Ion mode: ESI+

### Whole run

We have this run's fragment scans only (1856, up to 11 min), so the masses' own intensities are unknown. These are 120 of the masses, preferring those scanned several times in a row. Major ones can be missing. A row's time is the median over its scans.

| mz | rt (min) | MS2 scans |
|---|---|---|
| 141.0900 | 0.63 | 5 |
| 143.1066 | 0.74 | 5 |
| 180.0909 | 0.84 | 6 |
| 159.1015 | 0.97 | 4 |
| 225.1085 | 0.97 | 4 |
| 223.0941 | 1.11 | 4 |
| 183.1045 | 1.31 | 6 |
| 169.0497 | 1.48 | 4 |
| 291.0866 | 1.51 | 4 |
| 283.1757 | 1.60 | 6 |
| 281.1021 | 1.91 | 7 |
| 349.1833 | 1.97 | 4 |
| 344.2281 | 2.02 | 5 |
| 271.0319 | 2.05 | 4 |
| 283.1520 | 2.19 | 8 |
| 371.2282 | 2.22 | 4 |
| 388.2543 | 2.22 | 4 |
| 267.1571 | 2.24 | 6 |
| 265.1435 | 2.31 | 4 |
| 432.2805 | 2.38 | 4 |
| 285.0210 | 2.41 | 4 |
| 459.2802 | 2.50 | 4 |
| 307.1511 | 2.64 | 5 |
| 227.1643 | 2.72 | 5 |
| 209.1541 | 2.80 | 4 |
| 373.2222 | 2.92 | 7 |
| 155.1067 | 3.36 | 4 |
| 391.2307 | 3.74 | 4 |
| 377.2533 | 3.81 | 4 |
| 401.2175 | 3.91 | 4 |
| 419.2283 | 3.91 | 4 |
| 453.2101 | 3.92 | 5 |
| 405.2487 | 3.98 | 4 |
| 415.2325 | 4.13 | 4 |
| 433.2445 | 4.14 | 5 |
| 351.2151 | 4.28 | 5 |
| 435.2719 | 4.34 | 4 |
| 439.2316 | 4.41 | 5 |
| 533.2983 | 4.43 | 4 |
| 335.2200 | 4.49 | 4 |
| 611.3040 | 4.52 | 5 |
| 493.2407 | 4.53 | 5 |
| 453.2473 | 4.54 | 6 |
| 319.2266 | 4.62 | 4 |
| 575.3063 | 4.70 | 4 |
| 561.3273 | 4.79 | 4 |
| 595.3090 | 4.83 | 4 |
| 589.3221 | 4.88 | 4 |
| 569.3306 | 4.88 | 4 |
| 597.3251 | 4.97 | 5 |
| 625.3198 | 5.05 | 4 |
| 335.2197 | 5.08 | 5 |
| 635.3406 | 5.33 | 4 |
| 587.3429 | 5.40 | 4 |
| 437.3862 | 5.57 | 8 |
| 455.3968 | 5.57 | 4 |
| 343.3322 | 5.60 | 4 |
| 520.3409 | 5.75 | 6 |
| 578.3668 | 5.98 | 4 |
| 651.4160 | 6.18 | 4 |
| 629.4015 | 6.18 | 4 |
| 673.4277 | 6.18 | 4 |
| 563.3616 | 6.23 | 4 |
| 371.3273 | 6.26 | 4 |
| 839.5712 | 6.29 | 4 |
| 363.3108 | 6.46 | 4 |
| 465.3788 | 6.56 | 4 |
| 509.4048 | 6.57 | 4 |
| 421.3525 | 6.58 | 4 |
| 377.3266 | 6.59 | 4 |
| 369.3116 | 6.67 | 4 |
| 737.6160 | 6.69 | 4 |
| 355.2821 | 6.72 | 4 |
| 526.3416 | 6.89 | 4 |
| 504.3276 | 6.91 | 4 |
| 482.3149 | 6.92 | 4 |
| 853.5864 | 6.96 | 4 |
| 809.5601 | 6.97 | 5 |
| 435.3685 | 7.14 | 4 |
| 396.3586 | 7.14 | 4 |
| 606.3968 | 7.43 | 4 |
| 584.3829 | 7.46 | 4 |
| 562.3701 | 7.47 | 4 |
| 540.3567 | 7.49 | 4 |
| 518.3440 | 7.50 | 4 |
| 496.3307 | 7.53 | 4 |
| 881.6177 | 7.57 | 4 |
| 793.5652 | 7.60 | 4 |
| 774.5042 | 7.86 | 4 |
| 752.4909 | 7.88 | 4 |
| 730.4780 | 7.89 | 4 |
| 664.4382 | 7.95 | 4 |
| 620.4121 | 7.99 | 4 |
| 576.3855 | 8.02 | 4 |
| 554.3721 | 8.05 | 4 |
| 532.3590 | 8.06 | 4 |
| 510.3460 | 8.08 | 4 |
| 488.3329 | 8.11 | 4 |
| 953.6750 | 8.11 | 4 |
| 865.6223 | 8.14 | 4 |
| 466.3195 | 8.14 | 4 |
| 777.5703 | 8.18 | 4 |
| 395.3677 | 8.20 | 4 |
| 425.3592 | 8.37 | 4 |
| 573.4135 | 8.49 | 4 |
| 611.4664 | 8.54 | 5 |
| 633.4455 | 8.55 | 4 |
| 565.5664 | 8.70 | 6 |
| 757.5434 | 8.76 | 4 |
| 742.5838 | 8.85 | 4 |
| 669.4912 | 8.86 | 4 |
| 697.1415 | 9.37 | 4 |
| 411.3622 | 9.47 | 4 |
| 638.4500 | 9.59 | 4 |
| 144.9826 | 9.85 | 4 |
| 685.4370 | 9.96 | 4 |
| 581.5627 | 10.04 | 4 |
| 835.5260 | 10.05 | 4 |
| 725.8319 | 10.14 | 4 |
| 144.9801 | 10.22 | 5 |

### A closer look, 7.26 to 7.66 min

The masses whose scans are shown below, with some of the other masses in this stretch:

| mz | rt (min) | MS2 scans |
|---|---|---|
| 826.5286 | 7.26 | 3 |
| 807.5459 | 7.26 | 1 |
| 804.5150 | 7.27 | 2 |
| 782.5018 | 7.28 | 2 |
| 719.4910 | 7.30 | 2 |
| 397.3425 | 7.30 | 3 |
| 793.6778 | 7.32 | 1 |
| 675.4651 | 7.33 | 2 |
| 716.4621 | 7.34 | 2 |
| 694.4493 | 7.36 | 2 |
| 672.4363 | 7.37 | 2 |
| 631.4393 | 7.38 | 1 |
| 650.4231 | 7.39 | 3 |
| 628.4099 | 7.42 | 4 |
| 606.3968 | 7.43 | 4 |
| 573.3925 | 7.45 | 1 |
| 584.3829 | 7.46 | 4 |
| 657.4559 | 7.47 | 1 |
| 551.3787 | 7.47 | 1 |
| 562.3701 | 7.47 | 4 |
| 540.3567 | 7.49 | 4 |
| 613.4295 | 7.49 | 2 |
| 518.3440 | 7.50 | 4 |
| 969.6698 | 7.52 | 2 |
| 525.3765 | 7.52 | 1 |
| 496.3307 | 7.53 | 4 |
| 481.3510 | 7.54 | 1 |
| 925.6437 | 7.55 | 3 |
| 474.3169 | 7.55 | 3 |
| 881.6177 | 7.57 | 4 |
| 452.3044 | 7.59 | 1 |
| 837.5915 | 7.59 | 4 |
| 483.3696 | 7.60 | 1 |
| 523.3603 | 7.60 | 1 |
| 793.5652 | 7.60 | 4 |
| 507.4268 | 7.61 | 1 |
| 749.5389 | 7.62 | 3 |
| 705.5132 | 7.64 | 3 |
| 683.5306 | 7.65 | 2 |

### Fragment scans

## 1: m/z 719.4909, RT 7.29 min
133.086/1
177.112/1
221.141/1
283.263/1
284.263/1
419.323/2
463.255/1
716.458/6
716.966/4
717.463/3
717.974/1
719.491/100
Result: Best ion formula, uncertain: C36H72NaO12+.

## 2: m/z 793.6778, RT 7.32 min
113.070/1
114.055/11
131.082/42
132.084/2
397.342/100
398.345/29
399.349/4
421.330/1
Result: Best ion formula, uncertain: C46H89N4O6+. Another ion of the same compound would help confirm this.
Peak formulas, by exact mass:
114.055: C5H8NO2+
131.082: C5H11N2O2+
397.342: C23H45N2O3+

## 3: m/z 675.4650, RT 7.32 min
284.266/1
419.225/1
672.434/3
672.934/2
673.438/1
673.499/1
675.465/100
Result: Best ion formula, uncertain: C34H68NaO11+.

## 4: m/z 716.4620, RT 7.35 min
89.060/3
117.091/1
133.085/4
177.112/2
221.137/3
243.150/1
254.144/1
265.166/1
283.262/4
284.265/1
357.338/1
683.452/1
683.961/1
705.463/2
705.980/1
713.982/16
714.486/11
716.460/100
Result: Best ion formula, uncertain: C34H70NO12S+. This scan alone may not settle the call.

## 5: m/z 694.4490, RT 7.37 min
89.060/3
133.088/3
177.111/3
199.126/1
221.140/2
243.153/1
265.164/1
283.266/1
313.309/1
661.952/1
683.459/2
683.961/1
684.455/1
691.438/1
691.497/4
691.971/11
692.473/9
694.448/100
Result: Low-mass fragments fit 89.060 C4H9O2+. Commonly read as 89.060 (polyethylene glycol unit), though other structures fit. No confident formula. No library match.

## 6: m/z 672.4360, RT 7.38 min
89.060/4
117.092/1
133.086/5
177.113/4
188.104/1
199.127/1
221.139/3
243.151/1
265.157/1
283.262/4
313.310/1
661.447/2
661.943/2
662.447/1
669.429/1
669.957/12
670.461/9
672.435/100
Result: Low-mass fragments fit 133.086 C6H13O3+, 89.060 C4H9O2+. Commonly read as 133.086 (polyethylene glycol unit), 89.060 (polyethylene glycol unit), though other structures fit. No confident formula. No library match.

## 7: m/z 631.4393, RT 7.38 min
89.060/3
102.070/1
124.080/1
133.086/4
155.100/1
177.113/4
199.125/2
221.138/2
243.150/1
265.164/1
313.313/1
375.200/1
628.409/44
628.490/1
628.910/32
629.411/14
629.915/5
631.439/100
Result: Best ion formula, uncertain: C32H64NaO10+.

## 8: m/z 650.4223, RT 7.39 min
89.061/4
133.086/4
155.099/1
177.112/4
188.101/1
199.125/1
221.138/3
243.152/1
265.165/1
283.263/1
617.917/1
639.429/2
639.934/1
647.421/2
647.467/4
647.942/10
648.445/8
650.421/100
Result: No confident formula. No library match.

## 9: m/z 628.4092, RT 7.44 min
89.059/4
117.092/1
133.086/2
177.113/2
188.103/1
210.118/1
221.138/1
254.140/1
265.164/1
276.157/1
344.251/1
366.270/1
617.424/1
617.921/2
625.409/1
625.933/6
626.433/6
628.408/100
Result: Best ion formula, uncertain: C30H62NO10S+. This scan alone may not settle the call.

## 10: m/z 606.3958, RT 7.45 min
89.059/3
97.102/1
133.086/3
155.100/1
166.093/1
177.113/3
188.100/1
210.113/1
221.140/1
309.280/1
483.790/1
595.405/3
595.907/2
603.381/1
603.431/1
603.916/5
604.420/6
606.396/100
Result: Low-mass fragments fit 133.086 C6H13O3+, 89.059 C4H9O2+. Commonly read as 133.086 (polyethylene glycol unit), 89.059 (polyethylene glycol unit), though other structures fit. No confident formula. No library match.

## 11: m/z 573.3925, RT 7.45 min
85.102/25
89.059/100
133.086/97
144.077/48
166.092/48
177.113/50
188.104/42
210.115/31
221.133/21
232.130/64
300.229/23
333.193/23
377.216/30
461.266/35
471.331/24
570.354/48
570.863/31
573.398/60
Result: Low-mass fragments fit 133.086 C6H13O3+, 89.059 C4H9O2+, 85.102 C6H13+. Commonly read as 133.086 (polyethylene glycol unit), 89.059 (polyethylene glycol unit), though other structures fit. No confident formula. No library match.

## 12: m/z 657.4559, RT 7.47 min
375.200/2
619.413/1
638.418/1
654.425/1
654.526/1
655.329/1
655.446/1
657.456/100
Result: Best ion formula, uncertain: C34H66NaO10+. This scan alone may not settle the call.

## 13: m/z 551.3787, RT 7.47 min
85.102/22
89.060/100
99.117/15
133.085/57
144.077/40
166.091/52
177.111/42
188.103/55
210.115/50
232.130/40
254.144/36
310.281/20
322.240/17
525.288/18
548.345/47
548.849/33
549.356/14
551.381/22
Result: Low-mass fragments fit 144.077 C5H10N3O2+, 99.117 C7H15+, 89.060 C4H9O2+. Commonly read as 89.060 (polyethylene glycol unit), though other structures fit. No confident formula. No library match.

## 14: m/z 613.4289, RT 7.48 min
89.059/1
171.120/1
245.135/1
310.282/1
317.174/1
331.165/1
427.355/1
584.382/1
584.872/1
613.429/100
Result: Best ion formula, uncertain: C32H62NaO9+. This scan alone may not settle the call.

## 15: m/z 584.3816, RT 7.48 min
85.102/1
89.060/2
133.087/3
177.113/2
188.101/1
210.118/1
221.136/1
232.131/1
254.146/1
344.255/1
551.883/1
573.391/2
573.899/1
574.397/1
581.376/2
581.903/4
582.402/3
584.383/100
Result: Low-mass fragments fit 89.060 C4H9O2+, 85.102 C6H13+. Commonly read as 89.060 (polyethylene glycol unit), though other structures fit. No confident formula. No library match.

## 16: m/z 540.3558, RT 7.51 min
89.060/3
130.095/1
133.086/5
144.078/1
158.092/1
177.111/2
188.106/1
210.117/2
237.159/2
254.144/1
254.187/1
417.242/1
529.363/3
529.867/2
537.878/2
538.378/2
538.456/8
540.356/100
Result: Low-mass fragments fit 158.092 C6H12N3O2+, 133.086 C6H13O3+, 89.060 C4H9O2+. Commonly read as 133.086 (polyethylene glycol unit), 89.060 (polyethylene glycol unit), though other structures fit. No confident formula. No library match.

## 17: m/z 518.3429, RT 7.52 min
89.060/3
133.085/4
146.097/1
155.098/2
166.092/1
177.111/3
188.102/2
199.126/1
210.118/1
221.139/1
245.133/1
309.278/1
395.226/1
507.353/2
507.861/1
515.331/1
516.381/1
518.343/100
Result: Low-mass fragments fit 146.097 C10H12N+, 89.060 C4H9O2+. Commonly read as 89.060 (polyethylene glycol unit), though other structures fit. No confident formula. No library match.

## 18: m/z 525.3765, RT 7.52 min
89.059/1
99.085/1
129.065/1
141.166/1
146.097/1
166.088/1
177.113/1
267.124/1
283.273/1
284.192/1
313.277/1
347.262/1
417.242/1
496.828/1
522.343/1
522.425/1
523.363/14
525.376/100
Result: Ion formula C28H54NaO7+; adduct and structure open. This scan alone may not settle the call.

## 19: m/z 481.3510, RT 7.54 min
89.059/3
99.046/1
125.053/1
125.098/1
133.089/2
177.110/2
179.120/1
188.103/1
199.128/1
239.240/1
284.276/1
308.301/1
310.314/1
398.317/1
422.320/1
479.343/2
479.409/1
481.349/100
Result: Ion formula C26H50NaO6+; adduct and structure open. Another ion of the same compound would help confirm this.

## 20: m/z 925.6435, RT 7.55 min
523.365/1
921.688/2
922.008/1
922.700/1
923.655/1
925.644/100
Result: Best ion formula, uncertain: C46H94NaO16+. Another ion of the same compound would help confirm this.

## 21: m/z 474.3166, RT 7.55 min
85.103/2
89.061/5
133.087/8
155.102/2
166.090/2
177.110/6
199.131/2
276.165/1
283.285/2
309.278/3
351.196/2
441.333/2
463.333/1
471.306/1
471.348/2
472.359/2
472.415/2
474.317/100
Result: No confident formula. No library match.

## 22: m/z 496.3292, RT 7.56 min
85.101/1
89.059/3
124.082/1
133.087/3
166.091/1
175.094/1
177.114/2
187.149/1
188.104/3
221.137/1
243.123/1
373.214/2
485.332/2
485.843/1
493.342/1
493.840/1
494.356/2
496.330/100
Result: Low-mass fragments fit 133.087 C6H13O3+, 85.101 C6H13+. Commonly read as 133.087 (polyethylene glycol unit), though other structures fit. No confident formula. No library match.

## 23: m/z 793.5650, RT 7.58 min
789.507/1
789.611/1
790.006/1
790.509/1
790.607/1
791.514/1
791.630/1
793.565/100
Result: Best ion formula, uncertain: C40H82NaO13+. Another ion of the same compound would help confirm this.

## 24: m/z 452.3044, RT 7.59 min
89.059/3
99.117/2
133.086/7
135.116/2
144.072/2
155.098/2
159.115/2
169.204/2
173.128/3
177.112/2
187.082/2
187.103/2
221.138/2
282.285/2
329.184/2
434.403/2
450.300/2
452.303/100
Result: Low-mass fragments fit 135.116 C10H15+, 133.086 C6H13O3+, 99.117 C7H15+. Commonly read as 133.086 (polyethylene glycol unit), though other structures fit. No confident formula. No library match.

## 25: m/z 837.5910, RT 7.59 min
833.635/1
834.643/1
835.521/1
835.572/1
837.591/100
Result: Best ion formula, uncertain: C42H86NaO14+. Another ion of the same compound would help confirm this.

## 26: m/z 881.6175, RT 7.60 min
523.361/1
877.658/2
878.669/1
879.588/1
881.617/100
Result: Best ion formula, uncertain: C44H90NaO15+. Another ion of the same compound would help confirm this.

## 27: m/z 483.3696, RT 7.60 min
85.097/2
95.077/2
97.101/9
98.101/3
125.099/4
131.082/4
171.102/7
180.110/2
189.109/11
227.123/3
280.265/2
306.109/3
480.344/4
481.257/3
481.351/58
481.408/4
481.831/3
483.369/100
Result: Best ion formula, uncertain: C28H51O6+. This scan alone may not settle the call.

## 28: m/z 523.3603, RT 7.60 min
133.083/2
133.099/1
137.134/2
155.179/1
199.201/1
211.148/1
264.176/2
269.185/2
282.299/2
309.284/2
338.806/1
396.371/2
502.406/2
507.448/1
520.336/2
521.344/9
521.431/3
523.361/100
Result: Best ion formula, uncertain: C28H52NaO7+. This scan alone may not settle the call.

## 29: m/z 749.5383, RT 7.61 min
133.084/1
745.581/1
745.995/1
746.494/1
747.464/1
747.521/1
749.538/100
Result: Best ion formula, uncertain: C38H78NaO12+. Another ion of the same compound would help confirm this.

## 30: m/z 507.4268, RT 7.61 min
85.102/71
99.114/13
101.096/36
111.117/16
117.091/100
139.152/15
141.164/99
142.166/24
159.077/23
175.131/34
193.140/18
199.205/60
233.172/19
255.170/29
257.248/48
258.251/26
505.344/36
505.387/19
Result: Best ion formula, uncertain: C28H59O7+. Likely class: Organooxygen compounds. This scan alone may not settle the call.
Peak formulas, by exact mass:
85.102: C6H13+
101.096: C6H13O+
111.117: C8H15+
117.091: C6H13O2+
141.164: C10H21+
199.205: C13H27O+
257.248: C16H33O2+

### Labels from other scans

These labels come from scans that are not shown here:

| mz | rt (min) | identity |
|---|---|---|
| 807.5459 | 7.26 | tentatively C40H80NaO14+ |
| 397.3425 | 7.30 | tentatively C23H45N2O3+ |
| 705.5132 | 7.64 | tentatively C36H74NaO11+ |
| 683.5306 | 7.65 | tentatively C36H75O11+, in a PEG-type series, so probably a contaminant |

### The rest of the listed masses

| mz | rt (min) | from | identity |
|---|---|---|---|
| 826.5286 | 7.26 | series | probably an ethoxylated polymer, one of a series with steps of C2H4O |
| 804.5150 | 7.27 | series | probably an ethoxylated polymer, one of a series with steps of C2H4O |
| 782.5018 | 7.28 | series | probably an ethoxylated polymer, one of a series with steps of C2H4O |
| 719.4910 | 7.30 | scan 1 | tentatively C36H72NaO12+ |
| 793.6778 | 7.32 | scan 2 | tentatively C46H89N4O6+ |
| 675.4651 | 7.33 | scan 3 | tentatively C34H68NaO11+ |
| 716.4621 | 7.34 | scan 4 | tentatively C34H70NO12S+, in a PEG-type series, so probably a contaminant |
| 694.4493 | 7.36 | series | probably an ethoxylated polymer, one of a series with steps of C2H4O |
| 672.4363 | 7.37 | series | probably an ethoxylated polymer, one of a series with steps of C2H4O |
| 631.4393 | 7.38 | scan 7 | tentatively C32H64NaO10+ |
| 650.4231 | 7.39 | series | probably an ethoxylated polymer, one of a series with steps of C2H4O |
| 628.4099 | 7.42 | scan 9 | tentatively C30H62NO10S+, in a PEG-type series, so probably a contaminant |
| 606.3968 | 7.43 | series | probably an ethoxylated polymer, one of a series with steps of C2H4O |
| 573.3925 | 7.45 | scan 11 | unassigned |
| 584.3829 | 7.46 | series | probably an ethoxylated polymer, one of a series with steps of C2H4O |
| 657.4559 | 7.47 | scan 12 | tentatively C34H66NaO10+ |
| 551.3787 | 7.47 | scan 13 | unassigned |
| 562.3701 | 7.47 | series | probably an ethoxylated polymer, one of a series with steps of C2H4O |
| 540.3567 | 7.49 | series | probably an ethoxylated polymer, one of a series with steps of C2H4O |
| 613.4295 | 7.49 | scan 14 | tentatively C32H62NaO9+ |
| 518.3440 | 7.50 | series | probably an ethoxylated polymer, one of a series with steps of C2H4O |
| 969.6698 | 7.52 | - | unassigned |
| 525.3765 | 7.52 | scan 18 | probably C28H54NaO7+ |
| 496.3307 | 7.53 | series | probably an ethoxylated polymer, one of a series with steps of C2H4O |
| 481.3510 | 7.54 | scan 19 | probably C26H50NaO6+ |
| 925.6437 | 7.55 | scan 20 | tentatively C46H94NaO16+ |
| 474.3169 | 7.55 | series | probably an ethoxylated polymer, one of a series with steps of C2H4O |
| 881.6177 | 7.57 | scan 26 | tentatively C44H90NaO15+ |
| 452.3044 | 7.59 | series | probably an ethoxylated polymer, one of a series with steps of C2H4O |
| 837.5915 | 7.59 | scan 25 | tentatively C42H86NaO14+ |
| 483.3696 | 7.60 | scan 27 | tentatively C28H51O6+ |
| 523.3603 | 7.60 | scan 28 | tentatively C28H52NaO7+ |
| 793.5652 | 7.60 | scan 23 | tentatively C40H82NaO13+ |
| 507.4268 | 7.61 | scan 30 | tentatively C28H59O7+, in a PEG-type series, so probably a contaminant |
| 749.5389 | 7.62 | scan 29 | tentatively C38H78NaO12+ |